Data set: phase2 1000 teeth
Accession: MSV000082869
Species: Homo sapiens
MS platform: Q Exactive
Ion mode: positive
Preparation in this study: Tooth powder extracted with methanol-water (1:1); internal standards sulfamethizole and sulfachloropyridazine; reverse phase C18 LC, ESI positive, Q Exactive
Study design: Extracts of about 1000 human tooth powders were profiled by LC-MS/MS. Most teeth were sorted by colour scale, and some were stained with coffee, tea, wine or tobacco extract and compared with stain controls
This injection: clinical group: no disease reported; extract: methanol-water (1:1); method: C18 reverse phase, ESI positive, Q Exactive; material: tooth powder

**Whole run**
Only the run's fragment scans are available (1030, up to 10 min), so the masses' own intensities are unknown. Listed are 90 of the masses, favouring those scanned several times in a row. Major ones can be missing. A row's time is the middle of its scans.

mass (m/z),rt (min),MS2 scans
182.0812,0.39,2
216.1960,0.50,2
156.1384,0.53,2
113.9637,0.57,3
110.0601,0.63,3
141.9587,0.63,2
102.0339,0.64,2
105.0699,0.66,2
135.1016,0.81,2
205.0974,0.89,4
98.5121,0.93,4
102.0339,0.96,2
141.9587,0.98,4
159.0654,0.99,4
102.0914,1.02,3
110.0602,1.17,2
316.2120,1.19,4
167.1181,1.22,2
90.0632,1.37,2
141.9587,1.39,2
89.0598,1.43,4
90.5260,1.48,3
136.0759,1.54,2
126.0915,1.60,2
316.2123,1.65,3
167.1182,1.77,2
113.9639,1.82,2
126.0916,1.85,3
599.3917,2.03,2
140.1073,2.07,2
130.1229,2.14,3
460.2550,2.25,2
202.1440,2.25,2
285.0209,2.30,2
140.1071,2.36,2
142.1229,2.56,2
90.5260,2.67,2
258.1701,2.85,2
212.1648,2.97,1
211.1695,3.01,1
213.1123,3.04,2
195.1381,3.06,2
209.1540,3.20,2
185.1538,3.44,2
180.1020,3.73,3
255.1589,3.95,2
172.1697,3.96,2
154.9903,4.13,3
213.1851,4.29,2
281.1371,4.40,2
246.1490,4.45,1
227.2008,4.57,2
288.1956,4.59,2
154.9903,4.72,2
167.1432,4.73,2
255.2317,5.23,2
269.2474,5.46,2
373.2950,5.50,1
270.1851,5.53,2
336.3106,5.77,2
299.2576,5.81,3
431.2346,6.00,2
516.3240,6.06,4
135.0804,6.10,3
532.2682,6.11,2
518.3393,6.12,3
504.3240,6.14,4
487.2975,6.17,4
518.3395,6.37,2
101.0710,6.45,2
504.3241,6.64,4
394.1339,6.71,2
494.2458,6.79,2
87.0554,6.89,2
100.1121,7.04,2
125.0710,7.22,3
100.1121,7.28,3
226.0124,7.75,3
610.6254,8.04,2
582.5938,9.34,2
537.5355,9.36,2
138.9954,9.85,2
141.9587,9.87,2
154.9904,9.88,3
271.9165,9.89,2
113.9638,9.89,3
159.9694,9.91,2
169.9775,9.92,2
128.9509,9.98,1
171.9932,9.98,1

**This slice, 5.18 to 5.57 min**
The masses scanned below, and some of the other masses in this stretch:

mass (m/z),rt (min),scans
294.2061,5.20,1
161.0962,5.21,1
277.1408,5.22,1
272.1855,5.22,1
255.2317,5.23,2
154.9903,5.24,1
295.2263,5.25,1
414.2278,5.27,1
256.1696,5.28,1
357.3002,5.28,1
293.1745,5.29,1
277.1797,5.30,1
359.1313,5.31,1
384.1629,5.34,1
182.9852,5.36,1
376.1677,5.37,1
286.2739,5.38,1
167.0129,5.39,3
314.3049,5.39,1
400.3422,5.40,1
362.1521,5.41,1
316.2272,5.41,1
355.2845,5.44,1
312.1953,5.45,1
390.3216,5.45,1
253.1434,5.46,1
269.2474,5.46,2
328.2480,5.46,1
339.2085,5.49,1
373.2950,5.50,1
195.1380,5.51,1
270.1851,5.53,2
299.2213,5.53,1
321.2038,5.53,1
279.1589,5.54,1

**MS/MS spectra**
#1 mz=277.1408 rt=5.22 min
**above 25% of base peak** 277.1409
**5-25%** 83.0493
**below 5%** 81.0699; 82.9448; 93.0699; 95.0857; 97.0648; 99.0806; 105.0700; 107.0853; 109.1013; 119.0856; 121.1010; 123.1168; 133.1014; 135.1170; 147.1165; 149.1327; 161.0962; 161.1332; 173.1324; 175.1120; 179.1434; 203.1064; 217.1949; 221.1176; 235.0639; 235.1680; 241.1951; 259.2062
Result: Ion C14H22NaO4+, likely [M+Na]+ of C14H22O4; structure open. This scan alone may not settle the call.
Annotated peaks:
277.1409 C14H22NaO4+ (precursor)
221.1176 C13H17O3+
203.1064 C13H15O2+
179.1434 C12H19O+ (loss of C2H3NaO3)
175.1120 C12H15O+
173.1324 C13H17+
161.1332 C12H17+
161.0962 C11H13O+
149.1327 C11H17+
147.1165 C11H15+
135.1170 C10H15+
133.1014 C10H13+
123.1168 C9H15+
121.1010 C9H13+
119.0856 C9H11+
109.1013 C8H13+
107.0853 C8H11+
105.0700 C8H9+
99.0806 C6H11O+
97.0648 C6H9O+
95.0857 C7H11+
93.0699 C7H9+
83.0493 C5H7O+
81.0699 C6H9+

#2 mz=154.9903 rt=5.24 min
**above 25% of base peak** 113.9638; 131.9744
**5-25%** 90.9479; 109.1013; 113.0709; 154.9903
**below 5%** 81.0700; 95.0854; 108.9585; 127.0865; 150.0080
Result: Likely inorganic or metal-containing ion.

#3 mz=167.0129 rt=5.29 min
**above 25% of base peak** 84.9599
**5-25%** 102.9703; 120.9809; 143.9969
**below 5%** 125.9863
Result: Likely inorganic or metal-containing ion.

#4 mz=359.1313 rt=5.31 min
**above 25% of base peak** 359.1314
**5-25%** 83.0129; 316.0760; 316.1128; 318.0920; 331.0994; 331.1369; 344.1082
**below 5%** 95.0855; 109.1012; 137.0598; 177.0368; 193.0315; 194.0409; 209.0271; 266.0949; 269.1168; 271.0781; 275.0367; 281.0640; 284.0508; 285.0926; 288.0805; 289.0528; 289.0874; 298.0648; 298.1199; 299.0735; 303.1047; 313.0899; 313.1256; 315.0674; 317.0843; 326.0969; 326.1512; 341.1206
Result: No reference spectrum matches. Ranked ion formulas (unconfirmed): C20H23O4S+, score 0.55; C14H24NaO9+, score 0.44. Under C20H23O4S+: fragment formulas: 341.1206 C20H21O3S+, 331.1369 C19H23O3S+, 331.0994 C18H19O4S+, 317.0843 C17H17O4S+, 313.1256 C19H21O2S+, 313.0899 C18H17O3S+, 303.1047 C17H19O3S+, 299.0735 C17H15O3S+, 289.0528 C15H13O4S+, 281.0640 C17H13O2S+, 275.0367 C14H11O4S+, 271.0781 C16H15O2S+, 269.1168 C17H17O3+, 209.0271 C10H9O3S+, 193.0315 C10H9O2S+, 177.0368 C10H9OS+, 137.0598 C8H9O2+, 109.1012 C8H13+, 95.0855 C7H11+, 83.0129 C4H3O2+. Neutral losses: H2O to 341.1206, CO to 331.1369, C2H4 to 331.0994, C3H6 to 317.0843.

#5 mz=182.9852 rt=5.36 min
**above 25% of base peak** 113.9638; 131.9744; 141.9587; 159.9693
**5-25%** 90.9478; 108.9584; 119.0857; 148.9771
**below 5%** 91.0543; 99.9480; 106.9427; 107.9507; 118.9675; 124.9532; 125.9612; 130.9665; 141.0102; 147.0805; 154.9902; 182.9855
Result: Likely inorganic or metal-containing ion.

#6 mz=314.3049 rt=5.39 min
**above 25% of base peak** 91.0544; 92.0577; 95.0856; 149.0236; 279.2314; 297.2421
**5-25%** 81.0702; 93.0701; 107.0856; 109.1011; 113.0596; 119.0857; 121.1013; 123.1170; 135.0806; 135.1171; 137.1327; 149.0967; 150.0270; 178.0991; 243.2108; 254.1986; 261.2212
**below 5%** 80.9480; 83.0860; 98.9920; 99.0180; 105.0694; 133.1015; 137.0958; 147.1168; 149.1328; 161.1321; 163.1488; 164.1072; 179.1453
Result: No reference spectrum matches. Formula: undetermined. By mass alone: 113.0596 C6H9O2+, 109.1011 C8H13+, 107.0856 C8H11+, 95.0856 C7H11+, 93.0701 C7H9+, 91.0544 C7H7+, 81.0702 C6H9+.

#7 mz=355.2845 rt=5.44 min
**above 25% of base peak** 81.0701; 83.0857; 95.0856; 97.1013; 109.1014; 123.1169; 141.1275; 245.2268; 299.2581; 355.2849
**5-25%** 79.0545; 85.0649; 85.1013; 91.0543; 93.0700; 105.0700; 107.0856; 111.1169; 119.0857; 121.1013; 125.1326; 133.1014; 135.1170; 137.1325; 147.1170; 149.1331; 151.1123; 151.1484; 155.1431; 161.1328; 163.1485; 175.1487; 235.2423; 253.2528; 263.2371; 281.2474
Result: The ion is C21H39O4+.
Annotated peaks:
355.2849 C21H39O4+ (precursor)
299.2581 C18H35O3+ (loss of C3H4O)
281.2474 C18H33O2+ (loss of C3H6O2)
263.2371 C18H31O+ (loss of C3H8O3)
253.2528 C17H33O+
245.2268 C18H29+
235.2423 C17H31+
175.1487 C13H19+
163.1485 C12H19+
161.1328 C12H17+
155.1431 C10H19O+
151.1484 C11H19+
151.1123 C10H15O+
149.1331 C11H17+
147.1170 C11H15+
141.1275 C9H17O+
137.1325 C10H17+
135.1170 C10H15+
133.1014 C10H13+
125.1326 C9H17+
123.1169 C9H15+
121.1013 C9H13+
119.0857 C9H11+
111.1169 C8H15+
109.1014 C8H13+
107.0856 C8H11+
105.0700 C8H9+
97.1013 C7H13+
95.0856 C7H11+
93.0700 C7H9+
91.0543 C7H7+
85.1013 C6H13+
85.0649 C5H9O+
83.0857 C6H11+
81.0701 C6H9+
79.0545 C6H7+

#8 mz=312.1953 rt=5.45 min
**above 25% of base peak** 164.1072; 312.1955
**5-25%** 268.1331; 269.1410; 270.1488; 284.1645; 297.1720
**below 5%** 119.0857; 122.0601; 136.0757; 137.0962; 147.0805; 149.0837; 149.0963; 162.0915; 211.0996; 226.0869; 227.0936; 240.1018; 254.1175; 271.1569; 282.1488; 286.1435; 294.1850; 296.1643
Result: Tentatively CC1=CC(=O)C(C(C)C)=CC1=Nc1cc(C(C)C)c(O)cc1C or a related isomer (C20H25NO2, [M+H]+).
Annotated peaks:
312.1955 C20H26NO2+ (precursor)
297.1720 C19H23NO2+•
296.1643 C19H22NO2+ (loss of CH4)
284.1645 C18H22NO2+ (loss of C2H4)
282.1488 C18H20NO2+ (loss of C2H6)
270.1488 C17H20NO2+ (loss of C3H6)
269.1410 C17H19NO2+•
268.1331 C17H18NO2+ (loss of C3H8)
254.1175 C16H16NO2+ (loss of C4H10)
240.1018 C15H14NO2+ (loss of C5H12)
164.1072 C10H14NO+
162.0915 C10H12NO+
147.0805 C10H11O+
137.0962 C9H13O+
Chance of each structure for C20H25NO2 [M+H]+:
CC1=CC(=O)C(C(C)C)=CC1=Nc1cc(C(C)C)c(O)cc1C: 0.41
none of these: 0.59

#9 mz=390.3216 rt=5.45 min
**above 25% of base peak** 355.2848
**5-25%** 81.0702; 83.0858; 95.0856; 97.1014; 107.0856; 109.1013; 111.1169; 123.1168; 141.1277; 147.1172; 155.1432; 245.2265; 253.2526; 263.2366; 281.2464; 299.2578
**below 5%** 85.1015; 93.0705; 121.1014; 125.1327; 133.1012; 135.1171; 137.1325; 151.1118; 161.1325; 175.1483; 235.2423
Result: The ion is C21H44NO5+.
Annotated peaks:
355.2848 C21H39O4+ (loss of H2O + NH3)
299.2578 C18H35O3+ (loss of C3H9NO2)
263.2366 C18H31O+
253.2526 C17H33O+
245.2265 C18H29+
161.1325 C12H17+
155.1432 C10H19O+
147.1172 C11H15+
141.1277 C9H17O+
137.1325 C10H17+
133.1012 C10H13+
123.1168 C9H15+
111.1169 C8H15+
109.1013 C8H13+
107.0856 C8H11+
97.1014 C7H13+
95.0856 C7H11+
85.1015 C6H13+
83.0858 C6H11+
81.0702 C6H9+

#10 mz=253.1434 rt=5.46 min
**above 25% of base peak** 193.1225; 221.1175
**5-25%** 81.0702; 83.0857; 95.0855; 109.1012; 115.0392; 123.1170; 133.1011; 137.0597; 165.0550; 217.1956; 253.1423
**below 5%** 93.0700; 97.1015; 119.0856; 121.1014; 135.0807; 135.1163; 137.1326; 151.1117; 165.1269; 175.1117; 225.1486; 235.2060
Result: Ion C14H21O4+, likely [M+H]+ of C14H20O4; structure open.
Annotated peaks:
253.1423 C14H21O4+ (precursor)
221.1175 C13H17O3+ (loss of CH4O)
193.1225 C12H17O2+ (loss of C2H4O2)
165.0550 C9H9O3+ (loss of C5H12O)
137.0597 C8H9O2+
135.0807 C9H11O+
133.1011 C10H13+
123.1170 C9H15+
115.0392 C5H7O3+
109.1012 C8H13+
95.0855 C7H11+
83.0857 C6H11+
81.0702 C6H9+
Chance of each structure for C14H20O4 [M+H]+:
COC(=O)CCC(=O)C1=C(C)C(=O)CCC1(C)C (in silico): 0.09
COC(=O)C1(C)CC2C(=O)CC1(C)C(=O)C2(C)C: 0.07
none of these: 0.84

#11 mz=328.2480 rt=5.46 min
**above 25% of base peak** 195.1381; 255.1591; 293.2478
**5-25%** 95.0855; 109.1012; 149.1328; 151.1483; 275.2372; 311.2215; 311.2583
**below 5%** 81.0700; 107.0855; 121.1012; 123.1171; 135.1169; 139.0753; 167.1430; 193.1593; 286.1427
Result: The ion is C18H34NO4+.
Annotated peaks:
311.2215 C18H31O4+ (loss of NH3)
255.1591 C14H23O4+ (loss of C4H11N)
195.1381 C12H19O2+
193.1593 C13H21O+
167.1430 C11H19O+
151.1483 C11H19+
149.1328 C11H17+
109.1012 C8H13+
107.0855 C8H11+
95.0855 C7H11+
81.0700 C6H9+

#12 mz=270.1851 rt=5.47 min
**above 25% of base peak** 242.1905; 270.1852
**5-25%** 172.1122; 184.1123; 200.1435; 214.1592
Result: Ion C18H24NO+, likely [M+H]+ of C18H23NO; structure open.
Annotated peaks:
270.1852 C18H24NO+ (precursor)
242.1905 C17H24N+ (loss of CO)
214.1592 C15H20N+ (loss of C3H4O)
200.1435 C14H18N+ (loss of C4H6O)
184.1123 C13H14N+ (loss of C5H10O)
172.1122 C12H14N+ (loss of C6H10O)

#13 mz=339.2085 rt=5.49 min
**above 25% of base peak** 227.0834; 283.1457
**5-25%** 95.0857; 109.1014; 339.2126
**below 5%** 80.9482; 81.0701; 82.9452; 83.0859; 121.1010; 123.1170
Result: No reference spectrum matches. Ranked ion formulas (unconfirmed): C20H32ClO2+, score 0.22. Neutral losses: C4H8 to 283.1457. By mass alone: 109.1014 C8H13+, 95.0857 C7H11+.

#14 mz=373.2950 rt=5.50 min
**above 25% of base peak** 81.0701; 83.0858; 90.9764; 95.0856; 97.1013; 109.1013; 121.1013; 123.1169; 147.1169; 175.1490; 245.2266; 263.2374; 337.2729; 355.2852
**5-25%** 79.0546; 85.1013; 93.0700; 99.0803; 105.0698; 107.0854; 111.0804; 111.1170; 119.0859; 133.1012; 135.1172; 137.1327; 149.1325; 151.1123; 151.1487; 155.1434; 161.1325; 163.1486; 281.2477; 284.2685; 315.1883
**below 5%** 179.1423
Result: Tentatively the lipid MG 18:1;O (C21H40O5, [M+H]+).
Annotated peaks:
355.2852 C21H39O4+ (loss of H2O)
337.2729 C21H37O3+ (loss of 2 H2O)
281.2477 C18H33O2+ (loss of C3H8O3)
263.2374 C18H31O+
245.2266 C18H29+
179.1423 C12H19O+
175.1490 C13H19+
163.1486 C12H19+
161.1325 C12H17+
155.1434 C10H19O+
151.1487 C11H19+
151.1123 C10H15O+
149.1325 C11H17+
147.1169 C11H15+
137.1327 C10H17+
135.1172 C10H15+
133.1012 C10H13+
123.1169 C9H15+
121.1013 C9H13+
119.0859 C9H11+
111.1170 C8H15+
111.0804 C7H11O+
109.1013 C8H13+
107.0854 C8H11+
105.0698 C8H9+
99.0803 C6H11O+
97.1013 C7H13+
95.0856 C7H11+
93.0700 C7H9+
85.1013 C6H13+
83.0858 C6H11+
81.0701 C6H9+
79.0546 C6H7+

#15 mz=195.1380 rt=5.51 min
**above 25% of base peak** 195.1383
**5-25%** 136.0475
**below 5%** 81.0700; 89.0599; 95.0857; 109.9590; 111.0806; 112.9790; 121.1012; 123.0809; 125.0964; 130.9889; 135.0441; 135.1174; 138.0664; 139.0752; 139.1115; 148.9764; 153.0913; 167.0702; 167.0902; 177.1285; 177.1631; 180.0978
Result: Ion C12H19O2+, likely [M+H]+ of C12H18O2; structure open.

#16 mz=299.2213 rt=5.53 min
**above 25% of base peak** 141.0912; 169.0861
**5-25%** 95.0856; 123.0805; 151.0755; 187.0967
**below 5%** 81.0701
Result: Ion C17H31O4+, likely [M+H]+ of C17H30O4; structure open.
Annotated peaks:
187.0967 C9H15O4+
169.0861 C9H13O3+
151.0755 C9H11O2+
141.0912 C8H13O2+
123.0805 C8H11O+
95.0856 C7H11+

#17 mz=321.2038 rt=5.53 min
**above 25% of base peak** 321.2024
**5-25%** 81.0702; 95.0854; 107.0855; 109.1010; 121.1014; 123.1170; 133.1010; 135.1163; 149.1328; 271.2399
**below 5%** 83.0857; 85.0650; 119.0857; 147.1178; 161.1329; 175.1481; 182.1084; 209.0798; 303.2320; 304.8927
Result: Elutes with scan 16, and together they fit one molecule, C17H30O4, as [M+H]+ there and [M+Na]+ here. So this ion is probably C17H30NaO4+.
Annotated peaks:
321.2024 C17H30NaO4+ (precursor)
175.1481 C13H19+
161.1329 C12H17+
149.1328 C11H17+
147.1178 C11H15+
135.1163 C10H15+
133.1010 C10H13+
123.1170 C9H15+
121.1014 C9H13+
119.0857 C9H11+
109.1010 C8H13+
107.0855 C8H11+
95.0854 C7H11+
85.0650 C5H9O+
83.0857 C6H11+
81.0702 C6H9+

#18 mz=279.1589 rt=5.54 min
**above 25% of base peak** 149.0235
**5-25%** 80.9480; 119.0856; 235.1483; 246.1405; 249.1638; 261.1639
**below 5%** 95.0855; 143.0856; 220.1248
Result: Ion C16H23O4+, likely [M+H]+ of C16H22O4; structure open. Likely class: Benzene and substituted derivatives.
Annotated peaks:
149.0235 C8H5O3+
143.0856 C11H11+
119.0856 C9H11+
Chance of each structure for C16H22O4 [M+H]+:
Octyl hydrogen phthalate, CCCCCCCCOC(=O)c1ccccc1C(=O)O: 0.28
Dibutyl phthalate, CCCCOC(=O)c1ccccc1C(=O)OCCCC: 0.07
Diisobutyl phthalate, CC(C)COC(=O)c1ccccc1C(=O)OCC(C)C: 0.05
none of these: 0.60

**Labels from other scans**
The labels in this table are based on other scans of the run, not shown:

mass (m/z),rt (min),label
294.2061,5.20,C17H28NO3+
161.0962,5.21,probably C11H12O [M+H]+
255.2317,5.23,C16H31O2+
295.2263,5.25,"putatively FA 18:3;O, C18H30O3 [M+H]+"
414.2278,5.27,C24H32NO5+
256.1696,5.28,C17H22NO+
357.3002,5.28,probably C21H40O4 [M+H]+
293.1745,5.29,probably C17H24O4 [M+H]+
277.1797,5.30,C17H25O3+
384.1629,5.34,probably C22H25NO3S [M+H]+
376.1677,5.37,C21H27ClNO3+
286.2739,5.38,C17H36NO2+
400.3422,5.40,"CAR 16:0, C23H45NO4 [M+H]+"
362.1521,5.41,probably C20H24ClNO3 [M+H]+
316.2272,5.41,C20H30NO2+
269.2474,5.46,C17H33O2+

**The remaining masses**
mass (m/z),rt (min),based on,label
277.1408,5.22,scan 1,probably C14H22O4 [M+Na]+
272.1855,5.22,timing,probably [M+NH4]+ of the molecule that gives 277.1408 (C14H22O4)
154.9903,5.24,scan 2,probably an inorganic or metal-containing ion
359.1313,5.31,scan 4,unassigned
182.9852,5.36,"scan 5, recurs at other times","probably an inorganic or metal-containing ion (perhaps background, or a peak's tail)"
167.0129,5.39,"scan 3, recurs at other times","probably an inorganic or metal-containing ion (perhaps background, or a peak's tail)"
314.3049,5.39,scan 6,unassigned
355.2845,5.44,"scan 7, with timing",probably [M+H-H2O]+ of the molecule that gives 373.2950 (tentatively MG 18:1;O)
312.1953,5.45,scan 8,"tentatively CC1=CC(=O)C(C(C)C)=CC1=Nc1cc(C(C)C)c(O)cc1C or an isomer, C20H25NO2 [M+H]+"
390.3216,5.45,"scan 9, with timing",probably [M+NH4]+ of the molecule that gives 373.2950 (tentatively MG 18:1;O)
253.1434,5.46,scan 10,probably C14H20O4 [M+H]+
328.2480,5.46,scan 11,C18H34NO4+
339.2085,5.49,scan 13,unassigned
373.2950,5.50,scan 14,"tentatively MG 18:1;O, C21H40O5 [M+H]+"
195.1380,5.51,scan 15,probably C12H18O2 [M+H]+
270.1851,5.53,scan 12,probably C18H23NO [M+H]+
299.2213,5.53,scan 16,probably C17H30O4 [M+H]+
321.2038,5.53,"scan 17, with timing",probably [M+Na]+ of the molecule that gives 299.2213 (C17H30O4)
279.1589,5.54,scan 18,probably C16H22O4 [M+H]+

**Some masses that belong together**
- At 5.22 min, 2 masses probably come from one molecule, C14H22O4: 277.1408 [M+Na]+ and 272.1855 [M+NH4]+.
- At 5.50 min, 3 masses probably come from one molecule, tentatively MG 18:1;O (C21H40O5): 373.2950 [M+H]+, 390.3216 [M+NH4]+ and 355.2845 [M+H-H2O]+.
- At 5.53 min, 2 masses probably come from one molecule, C17H30O4: 299.2213 [M+H]+ and 321.2038 [M+Na]+.